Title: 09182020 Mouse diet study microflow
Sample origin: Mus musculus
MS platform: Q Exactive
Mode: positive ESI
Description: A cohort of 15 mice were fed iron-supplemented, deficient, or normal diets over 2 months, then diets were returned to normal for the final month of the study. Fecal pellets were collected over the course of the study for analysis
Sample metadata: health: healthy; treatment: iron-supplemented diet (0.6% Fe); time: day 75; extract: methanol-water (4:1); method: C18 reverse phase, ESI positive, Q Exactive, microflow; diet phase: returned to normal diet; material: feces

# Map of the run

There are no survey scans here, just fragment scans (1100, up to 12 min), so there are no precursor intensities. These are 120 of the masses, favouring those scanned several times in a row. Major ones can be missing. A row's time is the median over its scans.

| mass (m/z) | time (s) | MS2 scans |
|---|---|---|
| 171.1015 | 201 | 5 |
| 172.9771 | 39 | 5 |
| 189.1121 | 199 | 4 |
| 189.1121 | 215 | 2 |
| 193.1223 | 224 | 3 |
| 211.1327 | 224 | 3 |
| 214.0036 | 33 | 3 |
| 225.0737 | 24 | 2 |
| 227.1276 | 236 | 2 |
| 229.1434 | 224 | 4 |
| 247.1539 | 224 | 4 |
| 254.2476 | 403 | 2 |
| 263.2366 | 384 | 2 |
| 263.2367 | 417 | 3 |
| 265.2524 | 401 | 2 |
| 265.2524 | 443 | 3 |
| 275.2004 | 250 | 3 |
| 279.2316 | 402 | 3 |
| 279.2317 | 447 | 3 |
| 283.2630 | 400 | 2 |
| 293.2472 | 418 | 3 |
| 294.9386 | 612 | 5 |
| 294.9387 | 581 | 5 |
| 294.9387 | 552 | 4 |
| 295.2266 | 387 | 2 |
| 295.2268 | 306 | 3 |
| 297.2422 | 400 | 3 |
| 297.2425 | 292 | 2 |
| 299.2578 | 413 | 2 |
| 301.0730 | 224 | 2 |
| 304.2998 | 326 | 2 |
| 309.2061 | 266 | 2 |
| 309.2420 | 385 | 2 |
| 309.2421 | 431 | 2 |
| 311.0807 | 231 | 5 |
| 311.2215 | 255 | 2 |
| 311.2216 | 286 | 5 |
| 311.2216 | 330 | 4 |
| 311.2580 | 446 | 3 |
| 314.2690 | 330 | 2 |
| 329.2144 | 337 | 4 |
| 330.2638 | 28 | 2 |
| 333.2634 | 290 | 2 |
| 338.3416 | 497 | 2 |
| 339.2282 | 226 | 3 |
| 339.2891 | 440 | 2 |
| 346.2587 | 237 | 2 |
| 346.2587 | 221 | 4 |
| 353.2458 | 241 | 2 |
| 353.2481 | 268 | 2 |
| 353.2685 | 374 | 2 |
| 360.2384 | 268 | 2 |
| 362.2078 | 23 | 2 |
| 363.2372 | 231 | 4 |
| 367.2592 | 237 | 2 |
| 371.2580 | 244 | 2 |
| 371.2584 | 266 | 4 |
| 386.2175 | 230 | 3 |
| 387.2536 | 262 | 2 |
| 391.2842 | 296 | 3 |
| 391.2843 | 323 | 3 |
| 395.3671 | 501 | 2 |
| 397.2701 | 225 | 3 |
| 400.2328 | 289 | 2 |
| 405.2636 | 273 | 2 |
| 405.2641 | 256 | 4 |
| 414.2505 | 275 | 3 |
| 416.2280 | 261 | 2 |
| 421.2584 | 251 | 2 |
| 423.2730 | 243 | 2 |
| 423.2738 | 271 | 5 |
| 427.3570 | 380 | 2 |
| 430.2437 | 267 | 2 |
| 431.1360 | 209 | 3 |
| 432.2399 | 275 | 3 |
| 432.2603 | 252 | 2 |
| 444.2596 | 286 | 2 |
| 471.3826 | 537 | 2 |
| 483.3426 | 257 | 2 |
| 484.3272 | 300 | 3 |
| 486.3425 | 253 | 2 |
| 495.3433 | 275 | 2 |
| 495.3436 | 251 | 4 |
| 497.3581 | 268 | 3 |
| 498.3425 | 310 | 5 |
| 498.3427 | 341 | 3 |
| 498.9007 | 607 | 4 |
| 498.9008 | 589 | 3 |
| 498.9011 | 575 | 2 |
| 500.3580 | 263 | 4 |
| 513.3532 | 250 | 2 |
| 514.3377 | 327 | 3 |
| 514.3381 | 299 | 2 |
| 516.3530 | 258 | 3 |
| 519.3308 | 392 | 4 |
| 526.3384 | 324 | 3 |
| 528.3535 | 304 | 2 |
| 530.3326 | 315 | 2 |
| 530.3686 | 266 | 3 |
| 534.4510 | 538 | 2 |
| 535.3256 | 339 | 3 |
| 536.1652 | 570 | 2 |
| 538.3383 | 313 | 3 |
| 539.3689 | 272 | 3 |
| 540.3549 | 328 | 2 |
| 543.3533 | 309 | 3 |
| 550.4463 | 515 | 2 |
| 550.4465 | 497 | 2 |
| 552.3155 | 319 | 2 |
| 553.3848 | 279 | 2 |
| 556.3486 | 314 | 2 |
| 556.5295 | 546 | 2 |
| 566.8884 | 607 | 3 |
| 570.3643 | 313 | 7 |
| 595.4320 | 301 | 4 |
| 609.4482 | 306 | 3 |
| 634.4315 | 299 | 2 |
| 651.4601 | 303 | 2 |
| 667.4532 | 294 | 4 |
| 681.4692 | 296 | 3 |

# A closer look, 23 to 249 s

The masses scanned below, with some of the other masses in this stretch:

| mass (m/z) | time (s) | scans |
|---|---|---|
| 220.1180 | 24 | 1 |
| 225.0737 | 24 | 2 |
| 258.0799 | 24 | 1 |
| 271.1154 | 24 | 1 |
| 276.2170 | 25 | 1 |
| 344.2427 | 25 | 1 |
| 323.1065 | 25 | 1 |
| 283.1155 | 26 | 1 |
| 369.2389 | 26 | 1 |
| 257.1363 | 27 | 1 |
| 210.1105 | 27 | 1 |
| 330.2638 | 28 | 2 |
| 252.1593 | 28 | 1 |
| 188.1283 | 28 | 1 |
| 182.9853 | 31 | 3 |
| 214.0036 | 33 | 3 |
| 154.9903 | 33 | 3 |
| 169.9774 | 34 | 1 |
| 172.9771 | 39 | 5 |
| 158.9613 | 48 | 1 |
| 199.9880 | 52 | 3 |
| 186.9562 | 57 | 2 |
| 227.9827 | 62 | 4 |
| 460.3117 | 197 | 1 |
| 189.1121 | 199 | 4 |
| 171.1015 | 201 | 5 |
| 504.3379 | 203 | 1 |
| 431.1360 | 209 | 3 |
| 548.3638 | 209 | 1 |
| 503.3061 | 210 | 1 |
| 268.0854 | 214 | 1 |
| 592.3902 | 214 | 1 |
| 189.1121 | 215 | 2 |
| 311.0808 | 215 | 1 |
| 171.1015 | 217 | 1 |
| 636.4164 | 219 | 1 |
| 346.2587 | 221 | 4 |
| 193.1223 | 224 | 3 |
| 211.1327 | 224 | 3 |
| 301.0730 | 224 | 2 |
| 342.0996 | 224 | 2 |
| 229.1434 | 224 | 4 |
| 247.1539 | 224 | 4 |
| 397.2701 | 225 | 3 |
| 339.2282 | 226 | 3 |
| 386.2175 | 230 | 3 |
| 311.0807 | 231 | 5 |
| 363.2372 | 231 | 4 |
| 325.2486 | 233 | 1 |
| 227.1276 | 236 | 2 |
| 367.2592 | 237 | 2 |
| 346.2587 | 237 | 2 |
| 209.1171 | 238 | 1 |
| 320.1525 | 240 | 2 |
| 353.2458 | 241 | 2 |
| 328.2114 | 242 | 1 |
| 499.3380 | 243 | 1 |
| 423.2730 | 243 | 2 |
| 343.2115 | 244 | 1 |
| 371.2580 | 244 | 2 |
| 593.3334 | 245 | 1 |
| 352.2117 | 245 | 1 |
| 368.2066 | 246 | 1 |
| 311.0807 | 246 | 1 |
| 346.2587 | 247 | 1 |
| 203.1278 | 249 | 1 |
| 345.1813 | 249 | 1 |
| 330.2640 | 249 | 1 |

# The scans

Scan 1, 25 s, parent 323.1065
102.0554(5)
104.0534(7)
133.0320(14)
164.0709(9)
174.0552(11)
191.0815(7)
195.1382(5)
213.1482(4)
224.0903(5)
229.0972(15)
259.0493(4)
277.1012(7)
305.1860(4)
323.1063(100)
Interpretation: Losses from the precursor: CH2O2 to 277.1012. Small ions: 102.0554 C4H8NO2+. Candidate ion formulas, none certain: C15H19N2O4S+ 0.38. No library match.

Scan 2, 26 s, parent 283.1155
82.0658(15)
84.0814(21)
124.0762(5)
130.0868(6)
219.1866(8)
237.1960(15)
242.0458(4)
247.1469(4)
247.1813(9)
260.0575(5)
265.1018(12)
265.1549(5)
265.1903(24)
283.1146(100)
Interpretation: Small ions: 130.0868 C6H12NO2+, 124.0762 C7H10NO+, 84.0814 C5H10N+, 82.0658 C5H8N+. Possible markers: 84.0814 (lysine or pipecolate immonium). No confident formula. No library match.

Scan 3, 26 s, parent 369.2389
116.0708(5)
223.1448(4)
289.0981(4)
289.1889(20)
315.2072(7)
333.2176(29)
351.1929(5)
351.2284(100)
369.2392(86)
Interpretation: C19H33N2O5+; most likely C19H32N2O5 as [M+H]+. No structure assigned.
Fragment ions:
- m/z 369.2392 C19H33N2O5+ (precursor)
- m/z 351.2284 C19H31N2O4+ (loss of H2O)
- m/z 333.2176 C19H29N2O3+ (loss of 2 H2O)
- m/z 315.2072 C19H27N2O2+ (loss of 3 H2O)
- m/z 116.0708 C5H10NO2+
Possible structures for C19H32N2O5 [M+H]+ (probability):
- O=C(O)CCCCCCC1C(=O)NC(=O)N1CCC(O)C1CCCCC1: 38%
- none of these: 62%

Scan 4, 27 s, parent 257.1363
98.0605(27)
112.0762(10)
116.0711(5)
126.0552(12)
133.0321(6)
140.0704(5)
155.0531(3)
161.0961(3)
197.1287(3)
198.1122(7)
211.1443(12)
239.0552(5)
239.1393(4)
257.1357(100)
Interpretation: Small ions: 112.0762 C6H10NO+, 98.0605 C5H8NO+. No confident formula. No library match.

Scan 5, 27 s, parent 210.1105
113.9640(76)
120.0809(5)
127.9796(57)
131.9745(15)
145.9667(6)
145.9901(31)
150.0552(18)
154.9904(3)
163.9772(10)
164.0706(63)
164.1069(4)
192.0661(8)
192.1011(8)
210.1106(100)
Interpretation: Composition C9H17NNaO3+; not identified further. This ion alone may not settle the call. Much of the strong signal is not assigned to this ion.

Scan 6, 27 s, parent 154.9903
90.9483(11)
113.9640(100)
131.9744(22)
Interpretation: Reads as inorganic or metal-containing ion.

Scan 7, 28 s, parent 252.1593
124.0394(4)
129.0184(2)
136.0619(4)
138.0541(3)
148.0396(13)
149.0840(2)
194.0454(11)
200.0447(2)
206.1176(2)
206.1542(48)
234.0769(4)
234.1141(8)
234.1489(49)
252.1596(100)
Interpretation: Ion formula probably C14H22NO3+. This ion alone may not settle the call.
Fragment ions:
- m/z 252.1596 C14H22NO3+ (precursor)
- m/z 234.1489 C14H20NO2+ (loss of H2O)
- m/z 206.1542 C13H20NO+ (loss of CH2O2)
- m/z 206.1176 C12H16NO2+ (loss of C2H6O)
- m/z 124.0394 C6H6NO2+

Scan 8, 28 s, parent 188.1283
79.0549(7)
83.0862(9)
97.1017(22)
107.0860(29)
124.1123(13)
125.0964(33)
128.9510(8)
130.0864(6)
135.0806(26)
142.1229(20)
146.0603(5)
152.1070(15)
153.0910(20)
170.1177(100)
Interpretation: Tentatively 9-amino-9-oxononanoic acid, NC(=O)CCCCCCCC(=O)O (C9H17NO3, [M+H]+). Likely class: Fatty Acyls.
Fragment ions:
- m/z 170.1177 C9H16NO2+ (loss of H2O)
- m/z 153.0910 C9H13O2+ (loss of H2O + NH3)
- m/z 152.1070 C9H14NO+ (loss of 2 H2O)
- m/z 142.1229 C8H16NO+ (loss of CH2O2)
- m/z 135.0806 C9H11O+ (loss of 2 H2O + NH3)
- m/z 130.0864 C6H12NO2+ (loss of C3H6O)
- m/z 125.0964 C8H13O+ (loss of CH5NO2)
- m/z 124.1123 C8H14N+ (loss of CH2O2 + H2O)
- m/z 107.0860 C8H11+
- m/z 97.1017 C7H13+ (loss of C2H5NO3)
- m/z 83.0862 C6H11+
- m/z 79.0549 C6H7+
Possible structures for C9H17NO3 [M+H]+ (probability):
- 9-amino-9-oxononanoic acid, NC(=O)CCCCCCCC(=O)O: 53%
- 8-amino-7-oxononanoic acid, CC(N)C(=O)CCCCCC(=O)O: 7%
- 8-amino-2-methyl-8-oxooctanoic acid, CC(CCCCCC(N)=O)C(=O)O: 5%
- none of these: 35%

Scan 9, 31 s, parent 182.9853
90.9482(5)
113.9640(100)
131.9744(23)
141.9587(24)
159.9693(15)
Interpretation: Reads as inorganic or metal-containing ion.

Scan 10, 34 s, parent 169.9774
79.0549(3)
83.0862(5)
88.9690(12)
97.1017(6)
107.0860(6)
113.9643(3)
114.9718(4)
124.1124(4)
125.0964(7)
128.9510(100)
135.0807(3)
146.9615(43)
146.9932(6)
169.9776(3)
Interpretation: Reads as inorganic or metal-containing ion.

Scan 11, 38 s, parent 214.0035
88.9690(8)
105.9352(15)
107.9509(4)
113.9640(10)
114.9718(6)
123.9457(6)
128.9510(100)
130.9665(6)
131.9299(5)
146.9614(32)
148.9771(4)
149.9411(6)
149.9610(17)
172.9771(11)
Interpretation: Reads as inorganic or metal-containing ion.

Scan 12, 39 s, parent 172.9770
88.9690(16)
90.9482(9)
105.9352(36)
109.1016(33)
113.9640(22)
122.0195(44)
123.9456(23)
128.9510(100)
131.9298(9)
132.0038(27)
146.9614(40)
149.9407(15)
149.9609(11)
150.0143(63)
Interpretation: Reads as inorganic or metal-containing ion.

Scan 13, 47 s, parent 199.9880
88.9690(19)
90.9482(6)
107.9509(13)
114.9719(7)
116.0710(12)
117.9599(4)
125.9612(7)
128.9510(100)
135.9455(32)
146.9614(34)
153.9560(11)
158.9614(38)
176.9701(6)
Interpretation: Reads as inorganic or metal-containing ion.

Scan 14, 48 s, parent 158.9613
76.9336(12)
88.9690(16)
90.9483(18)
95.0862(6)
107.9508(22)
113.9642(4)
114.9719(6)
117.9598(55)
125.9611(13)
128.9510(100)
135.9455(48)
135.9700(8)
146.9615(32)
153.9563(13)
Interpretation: Reads as salt cluster ion.

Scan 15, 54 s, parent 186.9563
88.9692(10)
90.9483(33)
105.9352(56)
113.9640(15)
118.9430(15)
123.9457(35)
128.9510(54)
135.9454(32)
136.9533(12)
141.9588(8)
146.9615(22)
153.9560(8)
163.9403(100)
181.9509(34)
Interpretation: Reads as inorganic or metal-containing ion.

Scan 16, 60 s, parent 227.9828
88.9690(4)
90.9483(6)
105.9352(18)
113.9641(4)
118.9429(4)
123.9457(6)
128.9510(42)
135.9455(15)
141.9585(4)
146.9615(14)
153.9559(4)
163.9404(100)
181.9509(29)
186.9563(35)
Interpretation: Reads as inorganic or metal-containing ion.

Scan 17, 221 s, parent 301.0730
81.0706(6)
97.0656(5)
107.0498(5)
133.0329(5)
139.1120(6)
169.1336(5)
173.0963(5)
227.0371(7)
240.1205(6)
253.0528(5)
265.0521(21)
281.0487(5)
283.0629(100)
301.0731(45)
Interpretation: Losses from the precursor: H2O to 283.0629, 2 H2O to 265.0521. Small ions: 139.1120 C9H15O+, 107.0498 C7H7O+, 81.0706 C6H9+. No confident formula. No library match.

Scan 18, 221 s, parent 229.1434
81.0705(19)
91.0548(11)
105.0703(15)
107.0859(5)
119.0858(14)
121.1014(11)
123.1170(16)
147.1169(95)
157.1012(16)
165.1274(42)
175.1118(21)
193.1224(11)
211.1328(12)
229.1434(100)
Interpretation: Level 3: C12H20O4 | [M+H]+ | FA 12:2;O2 or isomer. (fatty acid).
Fragment ions:
- m/z 229.1434 C12H21O4+ (precursor)
- m/z 193.1224 C12H17O2+ (loss of 2 H2O)
- m/z 175.1118 C12H15O+ (loss of 3 H2O)
- m/z 165.1274 C11H17O+ (loss of CH2O2 + H2O)
- m/z 157.1012 C12H13+
- m/z 147.1169 C11H15+
- m/z 123.1170 C9H15+
- m/z 119.0858 C9H11+
- m/z 107.0859 C8H11+
- m/z 105.0703 C8H9+
- m/z 91.0548 C7H7+
- m/z 81.0705 C6H9+

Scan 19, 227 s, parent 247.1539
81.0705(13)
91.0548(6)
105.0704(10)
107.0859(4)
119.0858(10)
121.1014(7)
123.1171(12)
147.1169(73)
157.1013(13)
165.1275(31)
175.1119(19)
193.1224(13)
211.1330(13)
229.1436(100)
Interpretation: C12H23O5+; most likely C12H22O5 as [M+H]+. No structure assigned.
Fragment ions:
- m/z 229.1436 C12H21O4+ (loss of H2O)
- m/z 211.1330 C12H19O3+ (loss of 2 H2O)
- m/z 193.1224 C12H17O2+ (loss of 3 H2O)
- m/z 175.1119 C12H15O+
- m/z 165.1275 C11H17O+
- m/z 157.1013 C12H13+
- m/z 147.1169 C11H15+
- m/z 123.1171 C9H15+
- m/z 119.0858 C9H11+
- m/z 105.0704 C8H9+
- m/z 91.0548 C7H7+
- m/z 81.0705 C6H9+
Possible structures for C12H22O5 [M+H]+ (probability):
- 3-hydroxydodecanedioic acid, O=C(O)CCCCCCCCC(O)CC(=O)O: 43%
- 6-hydroxydodecanedioic acid, O=C(O)CCCCCC(O)CCCCC(=O)O: 8%
- 5-hydroxydodecanedioic acid, O=C(O)CCCCCCC(O)CCCC(=O)O: 5%
- none of these: 44%

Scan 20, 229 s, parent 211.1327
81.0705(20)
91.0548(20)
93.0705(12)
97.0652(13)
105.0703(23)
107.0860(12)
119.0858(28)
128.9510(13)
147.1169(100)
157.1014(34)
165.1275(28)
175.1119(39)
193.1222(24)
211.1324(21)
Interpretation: Appears at about the same time as scan 18, and together they fit one molecule, C12H20O4, as [M+H]+ there and [M+H-H2O]+ here. The ion is then C12H19O3+.
Fragment ions:
- m/z 211.1324 C12H19O3+ (precursor)
- m/z 193.1222 C12H17O2+ (loss of H2O)
- m/z 175.1119 C12H15O+ (loss of 2 H2O)
- m/z 165.1275 C11H17O+ (loss of CH2O2)
- m/z 157.1014 C12H13+ (loss of 3 H2O)
- m/z 147.1169 C11H15+ (loss of CH2O2 + H2O)
- m/z 119.0858 C9H11+ (loss of C3H8O3)
- m/z 107.0860 C8H11+
- m/z 105.0703 C8H9+
- m/z 97.0652 C6H9O+
- m/z 93.0705 C7H9+
- m/z 91.0548 C7H7+
- m/z 81.0705 C6H9+

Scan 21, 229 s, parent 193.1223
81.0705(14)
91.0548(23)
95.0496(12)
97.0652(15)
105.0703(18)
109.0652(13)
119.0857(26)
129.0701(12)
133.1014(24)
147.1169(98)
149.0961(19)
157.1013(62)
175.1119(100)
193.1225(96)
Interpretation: Comes out with scan 18, and together they fit one molecule, C12H20O4, as [M+H]+ there and [M+H-2H2O]+ here. The ion is then C12H17O2+.
Fragment ions:
- m/z 193.1225 C12H17O2+ (precursor)
- m/z 175.1119 C12H15O+ (loss of H2O)
- m/z 157.1013 C12H13+ (loss of 2 H2O)
- m/z 149.0961 C10H13O+ (loss of C2H4O)
- m/z 147.1169 C11H15+ (loss of CH2O2)
- m/z 129.0701 C10H9+
- m/z 119.0857 C9H11+ (loss of C3H6O2)
- m/z 109.0652 C7H9O+ (loss of C5H8O)
- m/z 105.0703 C8H9+ (loss of C4H8O2)
- m/z 97.0652 C6H9O+ (loss of C6H8O)
- m/z 95.0496 C6H7O+ (loss of C6H10O)
- m/z 91.0548 C7H7+
- m/z 81.0705 C6H9+

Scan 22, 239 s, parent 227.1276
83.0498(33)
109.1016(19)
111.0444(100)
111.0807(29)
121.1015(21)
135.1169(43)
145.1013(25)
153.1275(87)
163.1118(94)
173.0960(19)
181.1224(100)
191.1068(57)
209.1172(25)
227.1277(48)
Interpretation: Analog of 4-Oxododecanedioic acid (O=C(O)CCCCCCCC(=O)CCC(=O)O); mass difference -18.0106, -H2O. Ion formula C12H19O4+. Treat the relationship as a lead only.
Fragment ions:
- m/z 227.1277 C12H19O4+ (precursor)
- m/z 209.1172 C12H17O3+ (loss of H2O)
- m/z 191.1068 C12H15O2+ (loss of 2 H2O)
- m/z 181.1224 C11H17O2+ (loss of CH2O2)
- m/z 173.0960 C12H13O+ (loss of 3 H2O)
- m/z 163.1118 C11H15O+ (loss of CH2O2 + H2O)
- m/z 153.1275 C10H17O+ (loss of C2H2O3)
- m/z 145.1013 C11H13+
- m/z 111.0807 C7H11O+
- m/z 111.0444 C6H7O2+
- m/z 83.0498 C5H7O+

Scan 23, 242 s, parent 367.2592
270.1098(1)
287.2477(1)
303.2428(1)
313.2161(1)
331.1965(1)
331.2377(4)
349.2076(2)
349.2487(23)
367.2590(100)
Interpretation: Tentatively CCCCCCC1CCC2(NC(=O)NC2=O)C1CCCCCCC(=O)O (C20H34N2O4, [M+H]+).
Fragment ions:
- m/z 367.2590 C20H35N2O4+ (precursor)
- m/z 349.2487 C20H33N2O3+ (loss of H2O)
- m/z 303.2428 C19H31N2O+ (loss of CH2O2 + H2O)
Possible structures for C20H34N2O4 [M+H]+ (probability):
- CCCCCCC1CCC2(NC(=O)NC2=O)C1CCCCCCC(=O)O: 55%
- none of these: 45%

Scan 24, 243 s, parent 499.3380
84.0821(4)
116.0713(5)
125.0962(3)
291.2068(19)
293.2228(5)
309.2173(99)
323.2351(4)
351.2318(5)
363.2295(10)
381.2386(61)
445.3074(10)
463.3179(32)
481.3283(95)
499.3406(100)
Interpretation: Losses from the precursor: H2O to 481.3283, 2 H2O to 463.3179, 3 H2O to 445.3074. Candidate ion formulas, none certain: C26H47N2O7+ 0.78. Top candidate: [M+H]+ of C26H46N2O7. Under C26H47N2O7+: fragments: 481.3283 C26H45N2O6+, 463.3179 C26H43N2O5+, 445.3074 C26H41N2O4+, 381.2386 C20H33N2O5+, 351.2318 C24H31O2+, 309.2173 C17H29N2O3+, 293.2228 C17H29N2O2+, 291.2068 C17H27N2O2+, 116.0713 C5H10NO2+. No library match.

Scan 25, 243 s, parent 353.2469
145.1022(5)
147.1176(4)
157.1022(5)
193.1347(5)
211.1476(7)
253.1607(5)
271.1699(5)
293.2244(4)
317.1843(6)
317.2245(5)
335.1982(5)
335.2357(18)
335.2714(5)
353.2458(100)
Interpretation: Small ions: 147.1176 C11H15+. No confident formula. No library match.

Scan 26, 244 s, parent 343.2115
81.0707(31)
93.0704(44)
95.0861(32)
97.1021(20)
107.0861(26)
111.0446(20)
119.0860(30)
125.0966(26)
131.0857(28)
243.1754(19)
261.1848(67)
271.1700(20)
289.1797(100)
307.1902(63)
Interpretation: C18H31O6+; most likely C18H30O6 as [M+H]+. No structure assigned.
Fragment ions:
- m/z 307.1902 C18H27O4+ (loss of 2 H2O)
- m/z 289.1797 C18H25O3+ (loss of 3 H2O)
- m/z 271.1700 C18H23O2+
- m/z 261.1848 C17H25O2+
- m/z 243.1754 C17H23O+
- m/z 131.0857 C10H11+
- m/z 125.0966 C8H13O+
- m/z 119.0860 C9H11+
- m/z 111.0446 C6H7O2+
- m/z 107.0861 C8H11+
- m/z 97.1021 C7H13+
- m/z 95.0861 C7H11+
- m/z 93.0704 C7H9+
- m/z 81.0707 C6H9+

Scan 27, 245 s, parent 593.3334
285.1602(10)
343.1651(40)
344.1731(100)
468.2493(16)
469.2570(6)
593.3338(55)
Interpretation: C33H45N4O6+; most likely C33H44N4O6 as [M+H]+. No structure assigned. Likely class: Tetrapyrroles and derivatives.
Fragment ions:
- m/z 593.3338 C33H45N4O6+ (precursor)
- m/z 468.2493 C26H34N3O5+
- m/z 344.1731 C19H24N2O4+•
- m/z 343.1651 C19H23N2O4+
- m/z 285.1602 C17H21N2O2+
Possible structures for C33H44N4O6 [M+H]+ (probability):
- CCC1=C(C)C(Cc2[nH]c(C=C3N=C(CC4NC(=O)C(C)C4CC)C(C)=C3CCC(=O)O)c(CCC(=O)O)c2C)NC1=O (in silico): 16%
- none of these: 84%

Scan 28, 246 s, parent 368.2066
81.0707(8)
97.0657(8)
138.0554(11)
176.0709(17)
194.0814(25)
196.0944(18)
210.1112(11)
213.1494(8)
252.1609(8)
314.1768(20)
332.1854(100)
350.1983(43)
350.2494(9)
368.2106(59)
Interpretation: Losses from the precursor: 2 H2O to 332.1854, 3 H2O to 314.1768. Small ions: 138.0554 C7H8NO2+. No confident formula. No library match.

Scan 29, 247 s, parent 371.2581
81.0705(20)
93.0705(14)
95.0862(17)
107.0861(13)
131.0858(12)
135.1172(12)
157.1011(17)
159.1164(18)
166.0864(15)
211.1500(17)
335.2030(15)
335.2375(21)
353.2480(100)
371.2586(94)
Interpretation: Level 3: related to the [M+H-H2O]+ ion of ChenoDeoxyCholic acid, CC(CCC(=O)O)C1CCC2C3C(O)CC4CC(O)CCC4(C)C3CCC12C, with -H4 (-4.0313 Da). That gives C24H35O3+. The scaffold is a hypothesis.
Fragment ions:
- m/z 371.2586 C24H35O3+ (precursor)
- m/z 353.2480 C24H33O2+ (loss of H2O)
- m/z 335.2375 C24H31O+ (loss of 2 H2O)
- m/z 159.1164 C12H15+
- m/z 157.1011 C12H13+
- m/z 131.0858 C10H11+
- m/z 107.0861 C8H11+
- m/z 95.0862 C7H11+
- m/z 93.0705 C7H9+
- m/z 81.0705 C6H9+

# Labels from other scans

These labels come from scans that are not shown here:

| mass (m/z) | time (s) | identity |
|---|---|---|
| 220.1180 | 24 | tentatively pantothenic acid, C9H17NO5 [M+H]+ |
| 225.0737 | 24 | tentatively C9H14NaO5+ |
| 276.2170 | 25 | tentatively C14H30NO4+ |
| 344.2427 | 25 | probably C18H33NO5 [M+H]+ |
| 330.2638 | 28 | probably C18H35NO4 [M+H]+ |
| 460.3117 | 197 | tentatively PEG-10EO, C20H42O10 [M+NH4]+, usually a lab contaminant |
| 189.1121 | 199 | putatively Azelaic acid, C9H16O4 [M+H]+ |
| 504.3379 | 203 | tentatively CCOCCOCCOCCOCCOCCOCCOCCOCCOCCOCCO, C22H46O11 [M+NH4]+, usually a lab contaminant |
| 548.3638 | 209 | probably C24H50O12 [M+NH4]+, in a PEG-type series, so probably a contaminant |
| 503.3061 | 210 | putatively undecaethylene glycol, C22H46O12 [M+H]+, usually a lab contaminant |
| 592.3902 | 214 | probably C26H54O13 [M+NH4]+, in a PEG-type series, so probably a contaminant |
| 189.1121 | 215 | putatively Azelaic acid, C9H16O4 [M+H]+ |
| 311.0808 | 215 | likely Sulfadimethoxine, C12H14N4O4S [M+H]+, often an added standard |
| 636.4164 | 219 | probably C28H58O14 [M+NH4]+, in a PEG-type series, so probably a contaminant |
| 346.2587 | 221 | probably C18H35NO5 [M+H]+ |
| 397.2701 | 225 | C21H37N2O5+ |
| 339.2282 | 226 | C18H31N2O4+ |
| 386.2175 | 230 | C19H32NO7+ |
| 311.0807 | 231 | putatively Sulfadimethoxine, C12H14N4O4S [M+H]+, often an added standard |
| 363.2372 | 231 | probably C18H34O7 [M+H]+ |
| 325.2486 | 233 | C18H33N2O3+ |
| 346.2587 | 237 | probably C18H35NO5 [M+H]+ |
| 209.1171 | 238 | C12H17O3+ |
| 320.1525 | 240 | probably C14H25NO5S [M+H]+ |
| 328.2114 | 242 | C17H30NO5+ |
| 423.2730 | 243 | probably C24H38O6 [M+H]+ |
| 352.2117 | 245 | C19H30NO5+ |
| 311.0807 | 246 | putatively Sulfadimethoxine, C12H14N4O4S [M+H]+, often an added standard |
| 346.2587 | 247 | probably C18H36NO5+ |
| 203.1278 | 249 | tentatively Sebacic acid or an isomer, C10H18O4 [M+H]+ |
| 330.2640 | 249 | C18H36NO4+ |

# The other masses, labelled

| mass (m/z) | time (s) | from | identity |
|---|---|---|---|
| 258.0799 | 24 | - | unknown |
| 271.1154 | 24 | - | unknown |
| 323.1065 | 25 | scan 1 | unknown |
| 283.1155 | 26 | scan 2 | unknown |
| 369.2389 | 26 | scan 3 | probably C19H32N2O5 [M+H]+ |
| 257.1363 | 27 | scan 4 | unknown |
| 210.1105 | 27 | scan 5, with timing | probably [M+Na]+ of the molecule that gives 188.1283 (tentatively 9-amino-9-oxononanoic acid) |
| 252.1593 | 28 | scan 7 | tentatively C14H22NO3+ |
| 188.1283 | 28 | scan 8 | tentatively 9-amino-9-oxononanoic acid, C9H17NO3 [M+H]+ |
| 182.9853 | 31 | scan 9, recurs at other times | probably an inorganic or metal-containing ion (perhaps background, or a peak's tail) |
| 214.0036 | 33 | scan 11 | probably an inorganic or metal-containing ion |
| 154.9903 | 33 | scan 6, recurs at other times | probably an inorganic or metal-containing ion (perhaps background, or a peak's tail) |
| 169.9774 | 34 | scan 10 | probably an inorganic or metal-containing ion |
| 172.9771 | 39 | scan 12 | probably an inorganic or metal-containing ion |
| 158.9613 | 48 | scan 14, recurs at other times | probably a salt cluster ion (perhaps background, or a peak's tail) |
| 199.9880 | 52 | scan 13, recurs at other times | probably an inorganic or metal-containing ion (perhaps background, or a peak's tail) |
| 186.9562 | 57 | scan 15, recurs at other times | probably an inorganic or metal-containing ion (perhaps background, or a peak's tail) |
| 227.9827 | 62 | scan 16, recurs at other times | probably an inorganic or metal-containing ion (perhaps background, or a peak's tail) |
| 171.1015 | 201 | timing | probably [M+H-H2O]+ of the molecule that gives 189.1121 (putatively Azelaic acid) |
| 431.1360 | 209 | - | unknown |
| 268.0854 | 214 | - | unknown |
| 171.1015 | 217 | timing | probably [M+H-H2O]+ of the molecule that gives 189.1121 (putatively Azelaic acid) |
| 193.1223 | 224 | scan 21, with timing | probably [M+H-2H2O]+ of the molecule that gives 229.1434 (tentatively FA 12:2;O2 or an isomer) |
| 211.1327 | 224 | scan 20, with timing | probably [M+H-H2O]+ of the molecule that gives 229.1434 (tentatively FA 12:2;O2 or an isomer) |
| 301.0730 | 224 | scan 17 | unknown |
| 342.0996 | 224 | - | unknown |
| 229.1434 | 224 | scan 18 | tentatively FA 12:2;O2 or an isomer, C12H20O4 [M+H]+ |
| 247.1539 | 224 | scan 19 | probably C12H22O5 [M+H]+ |
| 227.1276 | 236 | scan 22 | C12H19O4+ |
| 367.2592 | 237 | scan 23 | tentatively CCCCCCC1CCC2(NC(=O)NC2=O)C1CCCCCCC(=O)O, C20H34N2O4 [M+H]+ |
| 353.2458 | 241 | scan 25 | unknown |
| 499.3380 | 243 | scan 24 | unknown |
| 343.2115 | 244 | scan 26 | probably C18H30O6 [M+H]+ |
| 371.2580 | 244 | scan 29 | C24H35O3+ |
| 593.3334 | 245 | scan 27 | probably C33H44N4O6 [M+H]+ |
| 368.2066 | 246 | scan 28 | unknown |
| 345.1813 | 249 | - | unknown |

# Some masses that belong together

- At 28 s, 2 masses probably come from one molecule, tentatively 9-amino-9-oxononanoic acid (C9H17NO3): 188.1283 [M+H]+ and 210.1105 [M+Na]+.
- At 199 s, 2 masses probably come from one molecule, putatively Azelaic acid (C9H16O4): 189.1121 [M+H]+ and 171.1015 [M+H-H2O]+.
- At 215 s, 2 masses probably come from one molecule, putatively Azelaic acid (C9H16O4): 189.1121 [M+H]+ and 171.1015 [M+H-H2O]+.
- At 224 s, 3 masses probably come from one molecule, tentatively FA 12:2;O2 or an isomer (C12H20O4): 229.1434 [M+H]+, 211.1327 [M+H-H2O]+ and 193.1223 [M+H-2H2O]+.